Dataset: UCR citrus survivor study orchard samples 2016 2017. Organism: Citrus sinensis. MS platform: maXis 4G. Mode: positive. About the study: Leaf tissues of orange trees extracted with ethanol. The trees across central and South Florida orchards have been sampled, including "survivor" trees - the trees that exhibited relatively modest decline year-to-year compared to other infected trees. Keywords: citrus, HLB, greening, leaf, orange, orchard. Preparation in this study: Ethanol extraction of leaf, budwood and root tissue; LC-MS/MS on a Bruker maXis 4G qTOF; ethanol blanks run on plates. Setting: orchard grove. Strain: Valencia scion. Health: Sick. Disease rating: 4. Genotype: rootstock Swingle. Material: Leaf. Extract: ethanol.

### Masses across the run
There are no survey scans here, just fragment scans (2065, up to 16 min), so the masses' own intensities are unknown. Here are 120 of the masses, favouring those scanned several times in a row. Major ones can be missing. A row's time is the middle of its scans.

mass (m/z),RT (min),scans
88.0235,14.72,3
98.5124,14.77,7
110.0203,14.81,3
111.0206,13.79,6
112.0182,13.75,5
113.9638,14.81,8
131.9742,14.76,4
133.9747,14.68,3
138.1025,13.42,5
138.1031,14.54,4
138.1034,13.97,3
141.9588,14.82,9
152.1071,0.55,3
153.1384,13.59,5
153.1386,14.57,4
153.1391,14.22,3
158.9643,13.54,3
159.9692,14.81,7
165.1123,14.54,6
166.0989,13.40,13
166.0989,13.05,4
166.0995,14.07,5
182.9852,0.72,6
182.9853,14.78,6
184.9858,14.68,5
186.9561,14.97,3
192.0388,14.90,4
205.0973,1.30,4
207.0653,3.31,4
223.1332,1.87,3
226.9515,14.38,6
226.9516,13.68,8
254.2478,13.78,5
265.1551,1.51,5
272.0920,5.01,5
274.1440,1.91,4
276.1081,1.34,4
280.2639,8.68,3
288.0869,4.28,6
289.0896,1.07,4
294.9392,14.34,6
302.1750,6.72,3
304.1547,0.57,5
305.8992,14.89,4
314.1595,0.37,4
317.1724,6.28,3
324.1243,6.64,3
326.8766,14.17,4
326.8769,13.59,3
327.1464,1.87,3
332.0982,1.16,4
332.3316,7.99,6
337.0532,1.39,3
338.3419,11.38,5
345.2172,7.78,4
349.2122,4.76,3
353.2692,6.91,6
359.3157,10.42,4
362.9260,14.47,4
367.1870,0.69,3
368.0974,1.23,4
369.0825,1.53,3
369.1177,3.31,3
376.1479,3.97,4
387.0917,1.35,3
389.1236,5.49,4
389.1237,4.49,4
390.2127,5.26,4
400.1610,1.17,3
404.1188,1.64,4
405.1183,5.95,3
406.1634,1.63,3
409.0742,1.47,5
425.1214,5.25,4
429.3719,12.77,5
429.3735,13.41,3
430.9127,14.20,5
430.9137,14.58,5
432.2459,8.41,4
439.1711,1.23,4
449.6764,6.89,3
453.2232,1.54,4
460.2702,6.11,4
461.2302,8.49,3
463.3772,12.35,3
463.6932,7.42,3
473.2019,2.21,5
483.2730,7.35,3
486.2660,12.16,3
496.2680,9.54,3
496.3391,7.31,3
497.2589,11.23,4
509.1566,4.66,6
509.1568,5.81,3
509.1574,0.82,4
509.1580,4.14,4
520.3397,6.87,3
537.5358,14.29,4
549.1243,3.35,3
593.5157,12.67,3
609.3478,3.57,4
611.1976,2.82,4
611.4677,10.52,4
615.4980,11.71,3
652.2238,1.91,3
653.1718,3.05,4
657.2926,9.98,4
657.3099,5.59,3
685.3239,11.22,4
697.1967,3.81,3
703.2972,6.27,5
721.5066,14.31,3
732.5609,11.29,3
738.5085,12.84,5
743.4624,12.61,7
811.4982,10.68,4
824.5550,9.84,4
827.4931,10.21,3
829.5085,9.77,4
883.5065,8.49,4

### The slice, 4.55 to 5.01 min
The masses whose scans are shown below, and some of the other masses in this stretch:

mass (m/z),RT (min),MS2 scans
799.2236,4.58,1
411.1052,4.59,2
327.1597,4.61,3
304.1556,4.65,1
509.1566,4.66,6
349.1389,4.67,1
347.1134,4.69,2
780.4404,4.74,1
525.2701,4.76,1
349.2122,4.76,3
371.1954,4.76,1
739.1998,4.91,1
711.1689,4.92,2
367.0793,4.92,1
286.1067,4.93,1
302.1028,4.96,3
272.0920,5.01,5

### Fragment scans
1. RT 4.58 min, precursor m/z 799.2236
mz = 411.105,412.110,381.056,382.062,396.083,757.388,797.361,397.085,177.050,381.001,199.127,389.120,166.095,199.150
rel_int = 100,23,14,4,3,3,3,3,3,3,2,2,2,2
Ion formula C40H40NaO16+; adduct and structure open. Estimated probability 0.98. Likely class: Flavonoids.

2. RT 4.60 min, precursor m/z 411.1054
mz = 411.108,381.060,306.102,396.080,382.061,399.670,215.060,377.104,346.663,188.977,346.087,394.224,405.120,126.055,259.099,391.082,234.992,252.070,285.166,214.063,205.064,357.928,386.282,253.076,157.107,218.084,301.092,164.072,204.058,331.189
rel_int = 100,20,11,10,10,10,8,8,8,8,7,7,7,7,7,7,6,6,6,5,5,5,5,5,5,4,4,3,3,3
Ion formula C20H20NaO8+; adduct and structure open. This scan alone may not settle the call.

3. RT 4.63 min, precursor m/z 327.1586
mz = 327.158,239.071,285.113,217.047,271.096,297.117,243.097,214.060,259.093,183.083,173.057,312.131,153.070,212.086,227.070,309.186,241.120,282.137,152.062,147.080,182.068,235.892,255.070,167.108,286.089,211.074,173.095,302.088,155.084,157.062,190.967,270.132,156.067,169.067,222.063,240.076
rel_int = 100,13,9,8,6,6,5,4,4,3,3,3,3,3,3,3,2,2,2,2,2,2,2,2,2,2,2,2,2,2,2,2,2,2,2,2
Ion formula C20H23O4+; adduct and structure open.

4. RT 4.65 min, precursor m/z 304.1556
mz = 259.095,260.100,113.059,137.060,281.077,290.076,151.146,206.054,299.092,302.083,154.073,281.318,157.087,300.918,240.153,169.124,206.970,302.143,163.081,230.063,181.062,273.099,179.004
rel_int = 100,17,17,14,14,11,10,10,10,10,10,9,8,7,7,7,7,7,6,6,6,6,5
Candidate ion formulas, none certain: C17H22NO4+ 0.20.

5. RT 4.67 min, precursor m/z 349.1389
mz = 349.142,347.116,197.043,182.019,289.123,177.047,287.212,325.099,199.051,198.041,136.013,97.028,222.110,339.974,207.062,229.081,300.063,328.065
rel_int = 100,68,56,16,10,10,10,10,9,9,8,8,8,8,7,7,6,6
Ion formula C20H22NaO4+; adduct and structure open. Another ion of the same compound would help confirm this. Much of the strong signal is not assigned to this ion.

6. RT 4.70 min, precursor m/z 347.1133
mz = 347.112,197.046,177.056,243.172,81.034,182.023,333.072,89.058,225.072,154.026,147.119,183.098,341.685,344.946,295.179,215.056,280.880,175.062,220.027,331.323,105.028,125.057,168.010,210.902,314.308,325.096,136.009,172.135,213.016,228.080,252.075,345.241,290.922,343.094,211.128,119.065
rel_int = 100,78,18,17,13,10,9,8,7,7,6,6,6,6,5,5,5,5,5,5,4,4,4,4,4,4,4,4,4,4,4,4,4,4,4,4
Best ion formula, uncertain: C18H19O7+. Estimated probability 0.53.
Ranked candidates for C18H18O7 [M+H]+: COc1ccc(C2CC(=O)c3c(cc(OC)c(O)c3OC)O2)cc1O: 19%; 5,2'-Dihydroxy-7,8,6'-trimethoxyflavanone, COc1cc(O)c2c(c1OC)OC(c1c(O)cccc1OC)CC2=O: 8%; 3',5-Dihydroxy-4',6,7-trimethoxyflavanone, COc1ccc(C2CC(=O)c3c(cc(OC)c(OC)c3O)O2)cc1O: 7%; 5,2'-Dihydroxy-6,7,6'-trimethoxyflavanone, COc1cc2c(c(O)c1OC)C(=O)CC(c1c(O)cccc1OC)O2: 3%; not listed: 63%
Annotated peaks: 81.034 C5H5O+; 89.058 C4H9O2+; 197.046 C9H9O5+ loss of C9H10O2; 215.056 C9H11O6+ loss of C9H8O; 347.112 C18H19O7+ precursor

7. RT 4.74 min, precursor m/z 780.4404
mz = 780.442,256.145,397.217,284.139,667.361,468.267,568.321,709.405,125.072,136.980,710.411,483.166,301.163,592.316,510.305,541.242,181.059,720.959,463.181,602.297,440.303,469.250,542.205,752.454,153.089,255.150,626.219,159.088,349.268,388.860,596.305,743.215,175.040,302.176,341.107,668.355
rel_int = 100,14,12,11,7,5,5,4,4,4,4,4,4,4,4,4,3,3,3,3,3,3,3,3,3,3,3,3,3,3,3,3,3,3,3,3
C39H58N9O8+; most likely C39H57N9O8 as [M+H]+. No structure assigned. Estimated probability 0.87. Likely class: Carboxylic acids and derivatives. This scan alone may not settle the call.
Annotated peaks: 159.088 C5H11N4O2+; 175.040 C10H7O3+; 256.145 C15H18N3O+; 541.242 C26H33N6O7+; 542.205 C23H28N9O7+; 709.405 C36H53N8O7+ loss of C3H5NO; 780.442 C39H58N9O8+ precursor

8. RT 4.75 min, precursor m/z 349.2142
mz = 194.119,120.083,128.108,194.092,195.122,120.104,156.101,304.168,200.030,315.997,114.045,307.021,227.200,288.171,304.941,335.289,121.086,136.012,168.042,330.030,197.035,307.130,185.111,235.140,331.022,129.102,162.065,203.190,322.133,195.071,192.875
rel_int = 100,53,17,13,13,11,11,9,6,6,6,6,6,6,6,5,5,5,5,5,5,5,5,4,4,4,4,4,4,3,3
C19H29N2O4+; most likely C19H28N2O4 as [M+H]+. No structure assigned. This scan alone may not settle the call. Estimated probability 0.74.
Annotated peaks: 128.108 C7H14NO+; 129.102 C6H13N2O+; 156.101 C8H14NO2+ loss of C11H15NO2; 194.119 C11H16NO2+ loss of C8H13NO2

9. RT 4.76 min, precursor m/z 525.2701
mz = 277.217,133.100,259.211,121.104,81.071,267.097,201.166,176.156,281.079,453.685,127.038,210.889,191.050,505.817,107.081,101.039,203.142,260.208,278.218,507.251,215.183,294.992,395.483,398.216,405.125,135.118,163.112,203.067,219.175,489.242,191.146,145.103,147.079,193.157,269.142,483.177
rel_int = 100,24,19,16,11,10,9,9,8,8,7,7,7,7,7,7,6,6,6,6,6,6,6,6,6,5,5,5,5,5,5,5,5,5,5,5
Fragments with one fitting formula: 135.118 C10H15+, 101.039 C8H5+, 81.071 C6H9+.

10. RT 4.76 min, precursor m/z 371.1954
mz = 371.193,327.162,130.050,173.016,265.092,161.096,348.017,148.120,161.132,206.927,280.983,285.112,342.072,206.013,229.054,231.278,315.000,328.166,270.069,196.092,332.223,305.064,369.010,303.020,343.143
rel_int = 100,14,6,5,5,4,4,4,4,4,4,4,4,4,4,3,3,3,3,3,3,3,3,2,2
Elutes with scan 8, and together they fit one molecule, C19H28N2O4, as [M+H]+ there and [M+Na]+ here. So this ion is probably C19H28N2NaO4+.

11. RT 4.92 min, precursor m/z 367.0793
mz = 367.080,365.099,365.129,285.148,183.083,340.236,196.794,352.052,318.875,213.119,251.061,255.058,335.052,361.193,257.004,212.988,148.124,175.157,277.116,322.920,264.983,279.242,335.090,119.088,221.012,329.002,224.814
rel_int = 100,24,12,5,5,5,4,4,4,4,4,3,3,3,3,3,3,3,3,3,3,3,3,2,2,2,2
Best ion formula, uncertain: C18H16NaO7+.

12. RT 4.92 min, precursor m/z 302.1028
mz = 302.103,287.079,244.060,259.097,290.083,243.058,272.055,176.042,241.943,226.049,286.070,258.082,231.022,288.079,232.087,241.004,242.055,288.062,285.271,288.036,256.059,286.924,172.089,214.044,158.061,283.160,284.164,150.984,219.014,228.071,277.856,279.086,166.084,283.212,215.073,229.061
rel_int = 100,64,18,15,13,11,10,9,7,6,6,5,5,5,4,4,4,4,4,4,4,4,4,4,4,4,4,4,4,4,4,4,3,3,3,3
C16H16NO5+; most likely C16H15NO5 as [M+H]+. No structure assigned. Estimated probability 0.72.
Ranked candidates for C16H15NO5 [M+H]+: Citrusinine I, COc1cc(O)c2c(=O)c3cccc(O)c3n(C)c2c1OC: 8%; Citpressine I, COc1cc(O)c2c(=O)c3ccc(O)c(OC)c3n(C)c2c1: 4%; grandisine I, COc1cc(O)c2c(=O)c3ccc(OC)c(O)c3n(C)c2c1: 3%; not listed: 85%
Annotated peaks: 158.061 C10H8NO+ loss of C6H8O4; 226.049 C13H8NO3+ loss of C3H8O2; 244.060 C13H10NO4+ loss of C3H6O; 256.059 C14H10NO4+ loss of C2H6O; 259.097 C15H15O4+ loss of HNCO; 272.055 C14H10NO5+ loss of C2H6; 286.070 C15H12NO5+ loss of CH4; 302.103 C16H16NO5+ precursor

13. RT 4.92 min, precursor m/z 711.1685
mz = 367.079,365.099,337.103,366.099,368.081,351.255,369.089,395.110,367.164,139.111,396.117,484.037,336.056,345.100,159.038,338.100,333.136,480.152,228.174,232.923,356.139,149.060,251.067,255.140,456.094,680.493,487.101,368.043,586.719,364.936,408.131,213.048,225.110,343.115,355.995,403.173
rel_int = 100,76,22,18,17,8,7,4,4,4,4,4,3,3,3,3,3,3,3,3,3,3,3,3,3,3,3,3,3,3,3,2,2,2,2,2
Best ion formula, uncertain: C36H32NaO14+. Estimated probability 0.83.

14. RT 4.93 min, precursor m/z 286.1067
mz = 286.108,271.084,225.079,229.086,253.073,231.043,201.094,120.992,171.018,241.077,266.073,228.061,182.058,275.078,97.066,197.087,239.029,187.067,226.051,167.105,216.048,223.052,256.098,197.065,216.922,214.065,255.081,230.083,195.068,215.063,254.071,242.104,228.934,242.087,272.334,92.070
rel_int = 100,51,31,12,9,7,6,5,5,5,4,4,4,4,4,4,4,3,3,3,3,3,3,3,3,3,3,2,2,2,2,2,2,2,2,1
C16H16NO4+; most likely C16H15NO4 as [M+H]+. No structure assigned. Estimated probability 0.88.
Ranked candidates for C16H15NO4 [M+H]+: 2-hydroxy-1,3-dimethoxy-10-methylacridin-9-one, COc1cc2c(c(OC)c1O)c(=O)c1ccccc1n2C: 12%; 1-hydroxy-3,5-dimethoxy-4-methyl-10H-acridin-9-one, COc1cc(O)c2c(=O)c3cccc(OC)c3[nH]c2c1C: 3%; not listed: 85%
Annotated peaks: 97.066 C6H9O+ loss of C10H7NO3; 226.051 C13H8NO3+ loss of C3H8O; 229.086 C14H13O3+ loss of C2H3NO; 256.098 C15H14NO3+ loss of CH2O; 286.108 C16H16NO4+ precursor

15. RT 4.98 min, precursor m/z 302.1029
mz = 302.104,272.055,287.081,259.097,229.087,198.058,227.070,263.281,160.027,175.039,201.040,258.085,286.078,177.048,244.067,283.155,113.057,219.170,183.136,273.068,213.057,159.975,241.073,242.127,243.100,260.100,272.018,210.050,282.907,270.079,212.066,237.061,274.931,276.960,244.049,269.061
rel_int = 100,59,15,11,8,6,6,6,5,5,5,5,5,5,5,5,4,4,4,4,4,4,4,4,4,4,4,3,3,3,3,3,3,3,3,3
C16H16NO5+; most likely C16H15NO5 as [M+H]+. No structure assigned. This scan alone may not settle the call. Estimated probability 0.79.
Ranked candidates for C16H15NO5 [M+H]+: 1,5-dihydroxy-2,3-dimethoxy-10-methyl-9-acridone, COc1cc2c(c(O)c1OC)c(=O)c1cccc(O)c1n2C: 17%; Citrusinine I, COc1cc(O)c2c(=O)c3cccc(O)c3n(C)c2c1OC: 10%; Citpressine I, COc1cc(O)c2c(=O)c3ccc(O)c(OC)c3n(C)c2c1: 3%; not listed: 70%
Annotated peaks: 175.039 C10H7O3+ loss of C6H9NO2; 227.070 C14H11O3+ loss of C2H5NO2; 229.087 C14H13O3+ loss of C2H3NO2; 243.100 C15H15O3+ loss of CHNO2; 259.097 C15H15O4+ loss of HNCO; 272.055 C14H10NO5+ loss of C2H6; 302.104 C16H16NO5+ precursor

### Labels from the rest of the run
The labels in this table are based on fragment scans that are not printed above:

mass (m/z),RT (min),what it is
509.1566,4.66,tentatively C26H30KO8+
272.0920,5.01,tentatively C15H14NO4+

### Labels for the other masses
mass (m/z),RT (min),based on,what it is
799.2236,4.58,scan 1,C40H40NaO16+
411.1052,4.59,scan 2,probably C20H20NaO8+
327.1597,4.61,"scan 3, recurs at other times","probably C20H23O4+ (perhaps background, or a peak's tail)"
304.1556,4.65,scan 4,unknown
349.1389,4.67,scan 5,probably C20H22NaO4+ (the spectrum may be mixed)
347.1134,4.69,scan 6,tentatively C18H19O7+
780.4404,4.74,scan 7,probably C39H57N9O8 [M+H]+
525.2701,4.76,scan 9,unknown
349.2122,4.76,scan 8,probably C19H28N2O4 [M+H]+
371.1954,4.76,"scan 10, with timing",probably [M+Na]+ of the molecule that gives 349.2122 (C19H28N2O4)
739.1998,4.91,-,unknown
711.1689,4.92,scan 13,tentatively C36H32NaO14+
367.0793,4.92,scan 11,tentatively C18H16NaO7+
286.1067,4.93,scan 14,probably C16H15NO4 [M+H]+
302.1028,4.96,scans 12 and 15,probably C16H15NO5 [M+H]+

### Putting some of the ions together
- At 4.76 min, 2 masses probably come from one molecule, C19H28N2O4: 349.2122 [M+H]+ and 371.1954 [M+Na]+.